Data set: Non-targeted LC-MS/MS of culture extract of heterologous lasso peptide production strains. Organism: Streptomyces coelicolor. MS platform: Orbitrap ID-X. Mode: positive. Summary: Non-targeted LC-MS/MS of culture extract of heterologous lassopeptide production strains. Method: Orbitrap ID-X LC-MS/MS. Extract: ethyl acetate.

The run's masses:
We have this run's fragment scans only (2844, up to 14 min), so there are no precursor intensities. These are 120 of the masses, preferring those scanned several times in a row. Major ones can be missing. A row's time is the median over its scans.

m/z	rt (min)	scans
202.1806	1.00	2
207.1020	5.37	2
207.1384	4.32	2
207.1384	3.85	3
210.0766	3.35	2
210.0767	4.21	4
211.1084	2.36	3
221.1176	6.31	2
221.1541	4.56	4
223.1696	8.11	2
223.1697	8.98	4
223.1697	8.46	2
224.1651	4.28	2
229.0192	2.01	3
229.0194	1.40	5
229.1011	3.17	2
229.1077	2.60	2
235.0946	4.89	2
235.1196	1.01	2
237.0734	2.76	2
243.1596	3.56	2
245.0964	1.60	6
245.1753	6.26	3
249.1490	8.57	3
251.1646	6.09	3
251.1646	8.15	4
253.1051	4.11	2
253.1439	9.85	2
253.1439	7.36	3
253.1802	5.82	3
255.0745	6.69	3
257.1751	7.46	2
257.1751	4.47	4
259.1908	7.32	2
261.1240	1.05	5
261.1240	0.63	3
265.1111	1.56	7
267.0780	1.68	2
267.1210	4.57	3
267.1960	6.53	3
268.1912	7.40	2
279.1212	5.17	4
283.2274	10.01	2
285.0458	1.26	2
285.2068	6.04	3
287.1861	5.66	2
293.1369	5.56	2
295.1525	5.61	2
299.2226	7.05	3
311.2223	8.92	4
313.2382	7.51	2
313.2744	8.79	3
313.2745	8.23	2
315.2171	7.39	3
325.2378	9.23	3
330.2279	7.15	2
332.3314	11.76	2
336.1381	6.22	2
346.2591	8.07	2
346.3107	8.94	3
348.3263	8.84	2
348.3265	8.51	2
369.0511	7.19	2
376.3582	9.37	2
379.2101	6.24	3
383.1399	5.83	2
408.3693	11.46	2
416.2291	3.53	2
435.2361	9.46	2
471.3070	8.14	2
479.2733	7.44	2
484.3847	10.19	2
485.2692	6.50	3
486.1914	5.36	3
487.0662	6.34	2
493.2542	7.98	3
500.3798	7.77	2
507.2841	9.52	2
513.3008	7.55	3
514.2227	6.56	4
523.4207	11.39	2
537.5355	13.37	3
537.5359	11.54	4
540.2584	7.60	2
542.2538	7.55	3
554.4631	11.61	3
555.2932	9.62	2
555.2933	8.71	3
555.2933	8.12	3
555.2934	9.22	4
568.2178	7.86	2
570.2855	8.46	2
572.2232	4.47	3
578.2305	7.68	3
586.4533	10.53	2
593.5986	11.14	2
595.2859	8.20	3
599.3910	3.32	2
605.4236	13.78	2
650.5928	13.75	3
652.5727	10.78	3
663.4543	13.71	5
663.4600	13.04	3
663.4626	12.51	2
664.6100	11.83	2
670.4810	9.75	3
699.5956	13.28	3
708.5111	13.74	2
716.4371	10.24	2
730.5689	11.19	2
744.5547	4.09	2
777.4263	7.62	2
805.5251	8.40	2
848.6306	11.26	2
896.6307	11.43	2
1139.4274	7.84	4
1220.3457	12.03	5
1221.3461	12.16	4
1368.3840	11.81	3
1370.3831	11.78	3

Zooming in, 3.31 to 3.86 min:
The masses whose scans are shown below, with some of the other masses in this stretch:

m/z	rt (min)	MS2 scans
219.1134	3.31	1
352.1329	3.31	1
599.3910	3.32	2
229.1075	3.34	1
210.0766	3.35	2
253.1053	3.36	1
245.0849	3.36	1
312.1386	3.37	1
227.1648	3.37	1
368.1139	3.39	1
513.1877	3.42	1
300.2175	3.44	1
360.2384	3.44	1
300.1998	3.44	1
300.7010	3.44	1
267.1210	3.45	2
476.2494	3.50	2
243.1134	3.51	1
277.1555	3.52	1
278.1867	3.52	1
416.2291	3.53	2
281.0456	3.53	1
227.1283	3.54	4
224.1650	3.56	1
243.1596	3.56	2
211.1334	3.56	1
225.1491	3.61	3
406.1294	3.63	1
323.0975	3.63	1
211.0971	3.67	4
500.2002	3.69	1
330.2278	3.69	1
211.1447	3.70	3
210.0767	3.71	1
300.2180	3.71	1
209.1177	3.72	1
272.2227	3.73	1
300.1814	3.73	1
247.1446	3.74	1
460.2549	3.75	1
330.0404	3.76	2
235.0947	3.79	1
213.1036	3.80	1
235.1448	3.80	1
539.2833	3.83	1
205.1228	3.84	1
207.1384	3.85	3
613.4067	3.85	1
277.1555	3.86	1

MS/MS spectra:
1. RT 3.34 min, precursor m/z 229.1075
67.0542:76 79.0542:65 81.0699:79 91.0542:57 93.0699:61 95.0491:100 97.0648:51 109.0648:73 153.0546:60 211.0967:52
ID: C11H17O5+; most likely C11H16O5 as [M+H]+. No structure assigned.
Annotated peaks: 211.0967 = C11H15O4+; 153.0546 = C8H9O3+; 109.0648 = C7H9O+; 97.0648 = C6H9O+; 95.0491 = C6H7O+; 93.0699 = C7H9+; 91.0542 = C7H7+; 81.0699 = C6H9+; 79.0542 = C6H7+; 67.0542 = C5H7+

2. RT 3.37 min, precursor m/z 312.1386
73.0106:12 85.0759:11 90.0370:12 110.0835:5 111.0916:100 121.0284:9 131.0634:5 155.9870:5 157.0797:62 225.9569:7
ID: Candidate ion formulas, none certain: C14H22N3O3S+ 0.75. The first would be C14H21N3O3S as [M+H]+. Assuming C14H22N3O3S+: assigned product ions: 157.0797 C7H13N2S+, 155.9870 C4H2N3O2S+, 131.0634 C5H11N2S+, 121.0284 C7H5O2+, 111.0916 C6H11N2+, 90.0370 C3H8NS+, 85.0759 C4H9N2+, 73.0106 C3H5S+. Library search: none.

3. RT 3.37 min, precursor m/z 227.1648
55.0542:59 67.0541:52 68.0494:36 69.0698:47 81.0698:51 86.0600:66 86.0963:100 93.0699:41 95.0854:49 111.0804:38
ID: Low-mass fragments fit 111.0804 C7H11O+, 95.0854 C7H11+, 93.0699 C7H9+, 81.0698 C6H9+, 69.0698 C5H9+, 67.0541 C5H7+, 55.0542 C4H7+. No formula scored well. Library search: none.

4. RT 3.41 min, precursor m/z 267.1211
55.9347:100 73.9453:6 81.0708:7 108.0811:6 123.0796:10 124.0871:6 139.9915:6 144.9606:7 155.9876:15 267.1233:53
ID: Low-mass fragments fit 124.0871 C6H10N3+, 108.0811 C7H10N+. No formula scored well. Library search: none.

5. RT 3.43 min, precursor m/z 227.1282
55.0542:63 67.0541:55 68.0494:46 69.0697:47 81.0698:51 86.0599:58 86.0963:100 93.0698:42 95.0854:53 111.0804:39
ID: Precursor loses C5H8O4 to 95.0854, C6H10O4 to 81.0698. Low-mass fragments fit 111.0804 C7H11O+, 95.0854 C7H11+, 93.0698 C7H9+, 86.0963 C5H12N+, 81.0698 C6H9+, 69.0697 C5H9+, 68.0494 C4H6N+, 67.0541 C5H7+, 55.0542 C4H7+. Often a marker: 86.0963 (leucine or isoleucine immonium); isomers are possible. No formula scored well. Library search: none.

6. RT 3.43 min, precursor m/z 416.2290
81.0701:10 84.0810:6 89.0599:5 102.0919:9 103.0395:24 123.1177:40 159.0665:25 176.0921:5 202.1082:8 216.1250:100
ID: [M+H]+ of C21H29N5O4; a weak lead is CC(C)CC(NC(=O)C(N)Cc1cnc[nH]1)C(=O)NC(Cc1ccccc1)C(=O)O or something close to it. This scan alone may not settle the call.
Possible structures for C21H29N5O4 [M+H]+ (probability): CC(C)CC(NC(=O)C(N)Cc1cnc[nH]1)C(=O)NC(Cc1ccccc1)C(=O)O 11%; CC(C)CC(N)C(=O)NC(Cc1cnc[nH]1)C(=O)NC(Cc1ccccc1)C(=O)O 7%; CCC(C)C(NC(=O)C(N)Cc1cnc[nH]1)C(=O)NC(Cc1ccccc1)C(=O)O 5%; none of these 77%
Annotated peaks: 216.1250 = C11H14N5+; 159.0665 = C8H7N4+; 123.1177 = C9H15+; 103.0395 = C4H7O3+; 102.0919 = C5H12NO+; 84.0810 = C5H10N+; 81.0701 = C6H9+

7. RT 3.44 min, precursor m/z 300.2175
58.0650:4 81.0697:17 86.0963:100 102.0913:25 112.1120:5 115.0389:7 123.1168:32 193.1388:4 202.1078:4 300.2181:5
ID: C16H30NO4+; most likely C16H29NO4 as [M+H]+. No structure assigned.
Possible structures for C16H29NO4 [M+H]+ (probability): CCN1C(C)(C)CC(OC(=O)CCC(=O)OC)CC1(C)C 31%; CCN1C(C)(C)CC(OC(=O)CCCC(=O)O)CC1(C)C (in silico) 10%; none of these 59%
Annotated peaks: 300.2181 = C16H30NO4+ (precursor); 202.1078 = C9H16NO4+; 123.1168 = C9H15+; 115.0389 = C5H7O3+; 112.1120 = C7H14N+; 102.0913 = C5H12NO+; 86.0963 = C5H12N+; 81.0697 = C6H9+; 58.0650 = C3H8N+

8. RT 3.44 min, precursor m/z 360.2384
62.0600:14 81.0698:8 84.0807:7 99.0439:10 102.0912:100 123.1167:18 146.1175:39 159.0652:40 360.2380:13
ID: Composition C18H34NO6+; not identified further.
Annotated peaks: 360.2380 = C18H34NO6+ (precursor); 159.0652 = C7H11O4+; 146.1175 = C7H16NO2+; 123.1167 = C9H15+; 102.0912 = C5H12NO+; 99.0439 = C5H7O2+; 84.0807 = C5H10N+; 81.0698 = C6H9+; 62.0600 = C2H8NO+

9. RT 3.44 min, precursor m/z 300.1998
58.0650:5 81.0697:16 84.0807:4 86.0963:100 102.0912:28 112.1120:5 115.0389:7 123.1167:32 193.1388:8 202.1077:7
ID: Low-mass fragments fit 123.1167 C9H15+, 102.0912 C5H12NO+, 86.0963 C5H12N+, 81.0697 C6H9+. Often a marker: 86.0963 (leucine or isoleucine immonium); isomers are possible. Candidate ion formulas, none certain: C16H30NO2S+ 0.31. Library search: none.

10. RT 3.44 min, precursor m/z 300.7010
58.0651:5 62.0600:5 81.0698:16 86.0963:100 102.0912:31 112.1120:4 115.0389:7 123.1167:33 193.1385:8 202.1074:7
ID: Low-mass fragments fit 86.0963 C5H12N+, 81.0698 C6H9+, 62.0600 C2H8NO+. Often a marker: 86.0963 (leucine or isoleucine immonium); isomers are possible. No formula scored well. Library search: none.

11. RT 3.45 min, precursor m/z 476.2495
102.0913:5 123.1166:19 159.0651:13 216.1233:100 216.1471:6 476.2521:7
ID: Tentative composition C21H35N5NaO6+. This ion alone may not settle the call.
Annotated peaks: 476.2521 = C21H35N5NaO6+ (precursor); 216.1471 = C11H19N3Na+; 159.0651 = C7H11O4+; 123.1166 = C9H15+; 102.0913 = C5H12NO+

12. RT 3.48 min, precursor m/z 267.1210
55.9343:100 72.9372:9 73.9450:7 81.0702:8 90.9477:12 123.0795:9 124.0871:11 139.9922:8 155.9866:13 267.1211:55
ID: Tentative composition C12H20NaO5+. The call may need more than this one scan. Much of the strong signal is not assigned to this ion.

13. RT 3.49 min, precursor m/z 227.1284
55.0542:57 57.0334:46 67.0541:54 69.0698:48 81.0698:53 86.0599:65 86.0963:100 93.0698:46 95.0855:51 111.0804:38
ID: Precursor loses C5H8O4 to 95.0855, C6H10O4 to 81.0698. Low-mass fragments fit 111.0804 C7H11O+, 95.0855 C7H11+, 93.0698 C7H9+, 86.0963 C5H12N+, 81.0698 C6H9+, 69.0698 C5H9+, 67.0541 C5H7+, 57.0334 C3H5O+, 55.0542 C4H7+. Often a marker: 86.0963 (leucine or isoleucine immonium); isomers are possible. No formula scored well. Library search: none.

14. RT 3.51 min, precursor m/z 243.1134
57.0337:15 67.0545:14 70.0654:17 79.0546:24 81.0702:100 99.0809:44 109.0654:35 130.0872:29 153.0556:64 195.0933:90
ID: Tentative composition C14H15N2O2+.
Annotated peaks: 109.0654 = C7H9O+; 99.0809 = C6H11O+; 81.0702 = C6H9+; 79.0546 = C6H7+; 70.0654 = C4H8N+; 67.0545 = C5H7+; 57.0337 = C3H5O+

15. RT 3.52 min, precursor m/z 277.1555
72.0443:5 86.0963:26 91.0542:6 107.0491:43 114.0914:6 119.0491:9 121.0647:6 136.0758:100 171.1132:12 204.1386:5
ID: Neutral formula C15H20N2O3 ([M+H]+); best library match Cyclo(Tyr-Leu), SMILES CC(C)CC1NC(=O)C(Cc2ccc(O)cc2)NC1=O. No standard was run, so an isomer is possible. Class: Organic acids and derivatives > Carboxylic acids and derivatives.
Annotated peaks: 204.1386 = C13H18NO+; 171.1132 = C8H15N2O2+; 136.0758 = C8H10NO+; 121.0647 = C8H9O+; 119.0491 = C8H7O+; 114.0914 = C6H12NO+; 107.0491 = C7H7O+; 91.0542 = C7H7+; 86.0963 = C5H12N+; 72.0443 = C3H6NO+

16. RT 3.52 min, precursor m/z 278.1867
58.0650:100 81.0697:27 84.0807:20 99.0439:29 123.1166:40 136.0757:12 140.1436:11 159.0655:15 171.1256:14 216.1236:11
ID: Low-mass fragments fit 140.1436 C9H18N+, 136.0757 C8H10NO+, 123.1166 C9H15+, 99.0439 C5H7O2+, 84.0807 C5H10N+, 81.0697 C6H9+, 58.0650 C3H8N+. Often a marker: 84.0807 (lysine or pipecolate immonium); isomers are possible. Candidate ion formulas, none certain: C15H24N3O2+ 0.31. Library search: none.

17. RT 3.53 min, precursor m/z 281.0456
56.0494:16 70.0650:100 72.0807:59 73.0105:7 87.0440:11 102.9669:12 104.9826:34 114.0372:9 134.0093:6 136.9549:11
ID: Low-mass fragments fit 87.0440 C4H7O2+, 72.0807 C4H10N+, 70.0650 C4H8N+, 56.0494 C3H6N+. Often a marker: 70.0650 (proline immonium); isomers are possible. No formula scored well. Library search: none.

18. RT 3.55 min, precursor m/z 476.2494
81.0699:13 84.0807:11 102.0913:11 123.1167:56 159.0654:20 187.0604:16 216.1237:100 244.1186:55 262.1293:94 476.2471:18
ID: Candidate ion formulas, none certain: C22H38NO10+ 0.87. Assuming C22H38NO10+: assigned ions: 262.1293 C11H20NO6+, 244.1186 C11H18NO5+, 216.1237 C10H18NO4+, 187.0604 C8H11O5+, 159.0654 C7H11O4+, 123.1167 C9H15+, 81.0699 C6H9+. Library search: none.

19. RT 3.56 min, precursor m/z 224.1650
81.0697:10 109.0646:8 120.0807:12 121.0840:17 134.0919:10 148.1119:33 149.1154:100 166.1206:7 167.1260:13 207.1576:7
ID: C13H22NO2+; most likely C13H21NO2 as [M+H]+. No structure assigned. Much of the strong signal is not assigned to this ion.

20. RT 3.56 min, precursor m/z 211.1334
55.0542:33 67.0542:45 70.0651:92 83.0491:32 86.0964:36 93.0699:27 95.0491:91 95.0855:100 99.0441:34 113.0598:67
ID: Low-mass fragments fit 113.0598 C6H9O2+, 99.0441 C5H7O2+, 95.0855 C7H11+, 95.0491 C6H7O+, 93.0699 C7H9+, 86.0964 C5H12N+, 83.0491 C5H7O+, 67.0542 C5H7+, 55.0542 C4H7+. Often a marker: 86.0964 (leucine or isoleucine immonium); isomers are possible. No formula scored well. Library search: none.

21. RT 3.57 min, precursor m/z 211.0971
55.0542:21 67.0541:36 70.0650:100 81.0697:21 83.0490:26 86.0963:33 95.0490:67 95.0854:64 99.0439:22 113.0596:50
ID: Low-mass fragments fit 113.0596 C6H9O2+, 99.0439 C5H7O2+, 95.0854 C7H11+, 95.0490 C6H7O+, 83.0490 C5H7O+, 81.0697 C6H9+, 70.0650 C4H8N+, 67.0541 C5H7+, 55.0542 C4H7+. Often a marker: 70.0650 (proline immonium); isomers are possible. No formula scored well. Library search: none.

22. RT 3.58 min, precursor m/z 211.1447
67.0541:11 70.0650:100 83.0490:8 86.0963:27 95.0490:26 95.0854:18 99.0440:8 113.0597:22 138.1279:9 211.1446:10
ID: [M+H]+ of C11H18N2O2; a weak lead is Cyclo(proline-leucine), CC(C)CC1NC(=O)C2CCCN2C1=O or something close to it. Likely class: Carboxylic acids and derivatives.
Annotated peaks: 211.1446 = C11H19N2O2+ (precursor); 138.1279 = C9H16N+; 113.0597 = C6H9O2+; 99.0440 = C5H7O2+; 95.0854 = C7H11+; 95.0490 = C6H7O+; 86.0963 = C5H12N+; 83.0490 = C5H7O+; 70.0650 = C4H8N+; 67.0541 = C5H7+

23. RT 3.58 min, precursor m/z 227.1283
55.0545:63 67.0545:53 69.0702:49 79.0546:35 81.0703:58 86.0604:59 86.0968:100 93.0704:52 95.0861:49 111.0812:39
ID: Precursor loses C5H8O4 to 95.0861, C6H10O4 to 81.0703. Low-mass fragments fit 95.0861 C7H11+, 93.0704 C7H9+, 86.0968 C5H12N+, 81.0703 C6H9+, 79.0546 C6H7+, 69.0702 C5H9+, 67.0545 C5H7+, 55.0545 C4H7+. Often a marker: 86.0968 (leucine or isoleucine immonium); isomers are possible. No formula scored well. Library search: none.

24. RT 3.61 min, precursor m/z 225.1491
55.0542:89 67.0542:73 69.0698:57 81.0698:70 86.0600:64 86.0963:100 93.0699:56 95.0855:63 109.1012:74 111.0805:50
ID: Low-mass fragments fit 111.0805 C7H11O+, 109.1012 C8H13+, 95.0855 C7H11+, 93.0699 C7H9+, 86.0963 C5H12N+, 81.0698 C6H9+, 69.0698 C5H9+, 67.0542 C5H7+, 55.0542 C4H7+. Often a marker: 86.0963 (leucine or isoleucine immonium); isomers are possible. No formula scored well. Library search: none.

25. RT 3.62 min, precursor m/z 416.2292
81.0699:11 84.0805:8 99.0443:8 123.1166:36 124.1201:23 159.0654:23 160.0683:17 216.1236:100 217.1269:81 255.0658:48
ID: C20H34NO8+; most likely C20H33NO8 as [M+H]+. No structure assigned. This scan alone may not settle the call.
Possible structures for C20H33NO8 [M+H]+ (probability): COC(=O)CCC(=O)OC1CC(C)(C)N(CCOC(=O)CCC(=O)O)C(C)(C)C1 (in silico) 17%; none of these 83%
Annotated peaks: 216.1236 = C10H18NO4+; 159.0654 = C7H11O4+; 123.1166 = C9H15+; 99.0443 = C5H7O2+; 84.0805 = C5H10N+; 81.0699 = C6H9+

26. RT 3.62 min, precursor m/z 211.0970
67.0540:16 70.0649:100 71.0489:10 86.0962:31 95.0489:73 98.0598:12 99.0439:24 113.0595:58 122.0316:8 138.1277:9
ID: Low-mass fragments fit 113.0595 C6H9O2+, 99.0439 C5H7O2+, 95.0489 C6H7O+, 71.0489 C4H7O+, 70.0649 C4H8N+, 67.0540 C5H7+. Often a marker: 70.0649 (proline immonium); isomers are possible. No formula scored well. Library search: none.

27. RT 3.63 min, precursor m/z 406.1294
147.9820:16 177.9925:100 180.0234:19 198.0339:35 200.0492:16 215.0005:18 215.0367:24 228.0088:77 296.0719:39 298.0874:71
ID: Candidate ion formulas, none certain: C18H25NNaO6S+ 0.20. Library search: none.

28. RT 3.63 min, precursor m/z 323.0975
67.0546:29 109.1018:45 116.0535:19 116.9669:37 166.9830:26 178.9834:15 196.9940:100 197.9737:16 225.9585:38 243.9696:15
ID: Low-mass fragments fit 67.0546 C5H7+. No formula scored well. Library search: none.

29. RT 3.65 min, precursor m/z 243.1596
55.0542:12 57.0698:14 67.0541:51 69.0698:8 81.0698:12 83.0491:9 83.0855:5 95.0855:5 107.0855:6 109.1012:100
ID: C13H23O4+; most likely C13H22O4 as [M+H]+. No structure assigned.
Annotated peaks: 109.1012 = C8H13+; 107.0855 = C8H11+; 95.0855 = C7H11+; 83.0855 = C6H11+; 83.0491 = C5H7O+; 81.0698 = C6H9+; 69.0698 = C5H9+; 67.0541 = C5H7+; 57.0698 = C4H9+; 55.0542 = C4H7+

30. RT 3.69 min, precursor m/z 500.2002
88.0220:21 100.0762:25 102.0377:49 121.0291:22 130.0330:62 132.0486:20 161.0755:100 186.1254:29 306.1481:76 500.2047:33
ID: Low-mass fragments fit 100.0762 C5H10NO+. No formula scored well. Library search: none.

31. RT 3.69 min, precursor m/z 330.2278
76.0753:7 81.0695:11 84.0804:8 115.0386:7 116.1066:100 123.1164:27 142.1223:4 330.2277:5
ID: C17H32NO5+; most likely C17H31NO5 as [M+H]+. No structure assigned. Likely class: Fatty Acyls.
Possible structures for C17H31NO5 [M+H]+ (probability): COCCN1C(C)(C)CC(OC(=O)CCCC(=O)O)CC1(C)C (in silico) 9%; COCCN1C(C)(C)CC(OC(=O)CCC(=O)OC)CC1(C)C (in silico) 6%; none of these 85%
Annotated peaks: 330.2277 = C17H32NO5+ (precursor); 142.1223 = C8H16NO+; 123.1164 = C9H15+; 116.1066 = C6H14NO+; 115.0386 = C5H7O3+; 84.0804 = C5H10N+; 81.0695 = C6H9+; 76.0753 = C3H10NO+

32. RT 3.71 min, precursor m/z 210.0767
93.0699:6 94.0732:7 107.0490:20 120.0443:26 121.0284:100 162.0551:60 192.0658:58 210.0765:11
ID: C10H12NO4+; most likely C10H11NO4 as [M+H]+. No structure assigned.
Possible structures for C10H11NO4 [M+H]+ (probability): Oc1ccccc1C1=NC(C(O)O)CO1 (in silico) 9%; 5-amino-1-(furan-2-yl)-6-hydroxyhex-1-ene-3,4-dione, NC(CO)C(=O)C(=O)C=Cc1ccco1 3%; none of these 88%
Annotated peaks: 210.0765 = C10H12NO4+ (precursor); 192.0658 = C10H10NO3+; 162.0551 = C9H8NO2+; 121.0284 = C7H5O2+; 120.0443 = C7H6NO+; 107.0490 = C7H7O+; 93.0699 = C7H9+

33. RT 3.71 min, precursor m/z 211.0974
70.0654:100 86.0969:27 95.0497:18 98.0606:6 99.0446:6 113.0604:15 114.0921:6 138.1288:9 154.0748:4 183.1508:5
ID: Low-mass fragments fit 99.0446 C5H7O2+, 95.0497 C6H7O+, 70.0654 C4H8N+. Often a marker: 70.0654 (proline immonium); isomers are possible. No formula scored well. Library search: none.

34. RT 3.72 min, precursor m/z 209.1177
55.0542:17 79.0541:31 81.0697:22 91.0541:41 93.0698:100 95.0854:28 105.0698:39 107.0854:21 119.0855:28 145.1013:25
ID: Level 3: related to the [M+H-2H2O]+ ion of Dihydrojasmonic Acid, CCCCCC1C(=O)CCC1CC(=O)O, with +O2 (+31.9898 Da). That gives C12H17O3+. Most simply two more oxygens, position undetermined. The scaffold is a hypothesis.
Annotated peaks: 119.0855 = C9H11+; 107.0854 = C8H11+; 105.0698 = C8H9+; 95.0854 = C7H11+; 93.0698 = C7H9+; 91.0541 = C7H7+; 81.0697 = C6H9+; 79.0541 = C6H7+; 55.0542 = C4H7+

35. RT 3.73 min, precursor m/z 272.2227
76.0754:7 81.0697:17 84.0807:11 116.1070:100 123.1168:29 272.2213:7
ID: C15H30NO3+; most likely C15H29NO3 as [M+H]+. No structure assigned.
Annotated peaks: 272.2213 = C15H30NO3+ (precursor); 123.1168 = C9H15+; 116.1070 = C6H14NO+; 84.0807 = C5H10N+; 81.0697 = C6H9+; 76.0754 = C3H10NO+

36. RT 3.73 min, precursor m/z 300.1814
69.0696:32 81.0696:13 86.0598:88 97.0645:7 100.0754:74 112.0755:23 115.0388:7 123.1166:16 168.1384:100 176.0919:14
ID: Composition C15H26NO5+; not identified further.
Annotated peaks: 176.0919 = C7H14NO4+; 168.1384 = C10H18NO+; 123.1166 = C9H15+; 115.0388 = C5H7O3+; 112.0755 = C6H10NO+; 100.0754 = C5H10NO+; 97.0645 = C6H9O+; 86.0598 = C4H8NO+; 81.0696 = C6H9+; 69.0696 = C5H9+

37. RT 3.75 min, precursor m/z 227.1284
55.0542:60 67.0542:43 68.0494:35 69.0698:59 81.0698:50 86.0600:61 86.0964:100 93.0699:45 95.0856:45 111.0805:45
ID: Precursor loses C5H8O4 to 95.0856, C6H10O4 to 81.0698. Low-mass fragments fit 111.0805 C7H11O+, 95.0856 C7H11+, 93.0699 C7H9+, 86.0964 C5H12N+, 81.0698 C6H9+, 69.0698 C5H9+, 68.0494 C4H6N+, 67.0542 C5H7+, 55.0542 C4H7+. Often a marker: 86.0964 (leucine or isoleucine immonium); isomers are possible. No formula scored well. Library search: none.

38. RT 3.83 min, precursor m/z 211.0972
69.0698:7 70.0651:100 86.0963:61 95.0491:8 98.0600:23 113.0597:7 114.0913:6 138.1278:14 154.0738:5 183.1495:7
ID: Low-mass fragments fit 113.0597 C6H9O2+, 95.0491 C6H7O+, 70.0651 C4H8N+, 69.0698 C5H9+. Often a marker: 70.0651 (proline immonium); isomers are possible. No formula scored well. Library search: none.

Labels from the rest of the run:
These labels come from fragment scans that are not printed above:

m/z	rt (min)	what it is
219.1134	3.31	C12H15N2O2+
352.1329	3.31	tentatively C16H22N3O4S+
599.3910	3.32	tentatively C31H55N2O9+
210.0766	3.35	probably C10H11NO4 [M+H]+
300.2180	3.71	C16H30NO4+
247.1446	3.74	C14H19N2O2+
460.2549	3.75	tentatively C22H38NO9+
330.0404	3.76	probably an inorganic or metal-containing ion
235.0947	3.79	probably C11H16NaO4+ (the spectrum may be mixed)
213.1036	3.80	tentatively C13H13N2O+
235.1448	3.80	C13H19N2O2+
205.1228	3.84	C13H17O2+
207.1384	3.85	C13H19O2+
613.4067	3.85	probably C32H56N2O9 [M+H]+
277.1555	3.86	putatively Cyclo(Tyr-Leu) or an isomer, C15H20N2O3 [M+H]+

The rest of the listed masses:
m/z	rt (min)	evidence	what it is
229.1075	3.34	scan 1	probably C11H16O5 [M+H]+
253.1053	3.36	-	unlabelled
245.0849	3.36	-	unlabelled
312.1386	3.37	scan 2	unlabelled
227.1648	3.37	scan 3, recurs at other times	unlabelled (perhaps background, or a peak's tail)
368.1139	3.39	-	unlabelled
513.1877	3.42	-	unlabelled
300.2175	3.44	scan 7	probably C16H29NO4 [M+H]+
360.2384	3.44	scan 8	C18H34NO6+
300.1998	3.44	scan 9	unlabelled
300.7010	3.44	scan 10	unlabelled
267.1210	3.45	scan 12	tentatively C12H20NaO5+ (the spectrum may be mixed)
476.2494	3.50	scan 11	tentatively C21H35N5NaO6+
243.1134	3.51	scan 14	tentatively C14H15N2O2+
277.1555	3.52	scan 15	putatively Cyclo(Tyr-Leu) or an isomer, C15H20N2O3 [M+H]+
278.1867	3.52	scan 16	unlabelled
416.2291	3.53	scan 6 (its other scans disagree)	tentatively CC(C)CC(NC(=O)C(N)Cc1cnc[nH]1)C(=O)NC(Cc1ccccc1)C(=O)O or an isomer, C21H29N5O4 [M+H]+
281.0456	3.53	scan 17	unlabelled
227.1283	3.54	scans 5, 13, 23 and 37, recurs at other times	unlabelled (perhaps background, or a peak's tail)
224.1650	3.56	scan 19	probably C13H21NO2 [M+H]+ (the spectrum may be mixed)
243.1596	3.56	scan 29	probably C13H22O4 [M+H]+
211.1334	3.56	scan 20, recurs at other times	unlabelled (perhaps background, or a peak's tail)
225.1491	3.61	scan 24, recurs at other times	unlabelled (perhaps background, or a peak's tail)
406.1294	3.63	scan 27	unlabelled
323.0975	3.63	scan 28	unlabelled
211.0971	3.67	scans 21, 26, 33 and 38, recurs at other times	unlabelled (perhaps background, or a peak's tail)
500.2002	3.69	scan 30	unlabelled
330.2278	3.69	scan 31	probably C17H31NO5 [M+H]+
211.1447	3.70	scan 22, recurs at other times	tentatively Cyclo(proline-leucine) or an isomer, C11H18N2O2 [M+H]+ (perhaps background, or a peak's tail)
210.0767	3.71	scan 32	probably C10H11NO4 [M+H]+
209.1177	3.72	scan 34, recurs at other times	C12H17O3+ (perhaps background, or a peak's tail)
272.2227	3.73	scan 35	probably C15H29NO3 [M+H]+
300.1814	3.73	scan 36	C15H26NO5+
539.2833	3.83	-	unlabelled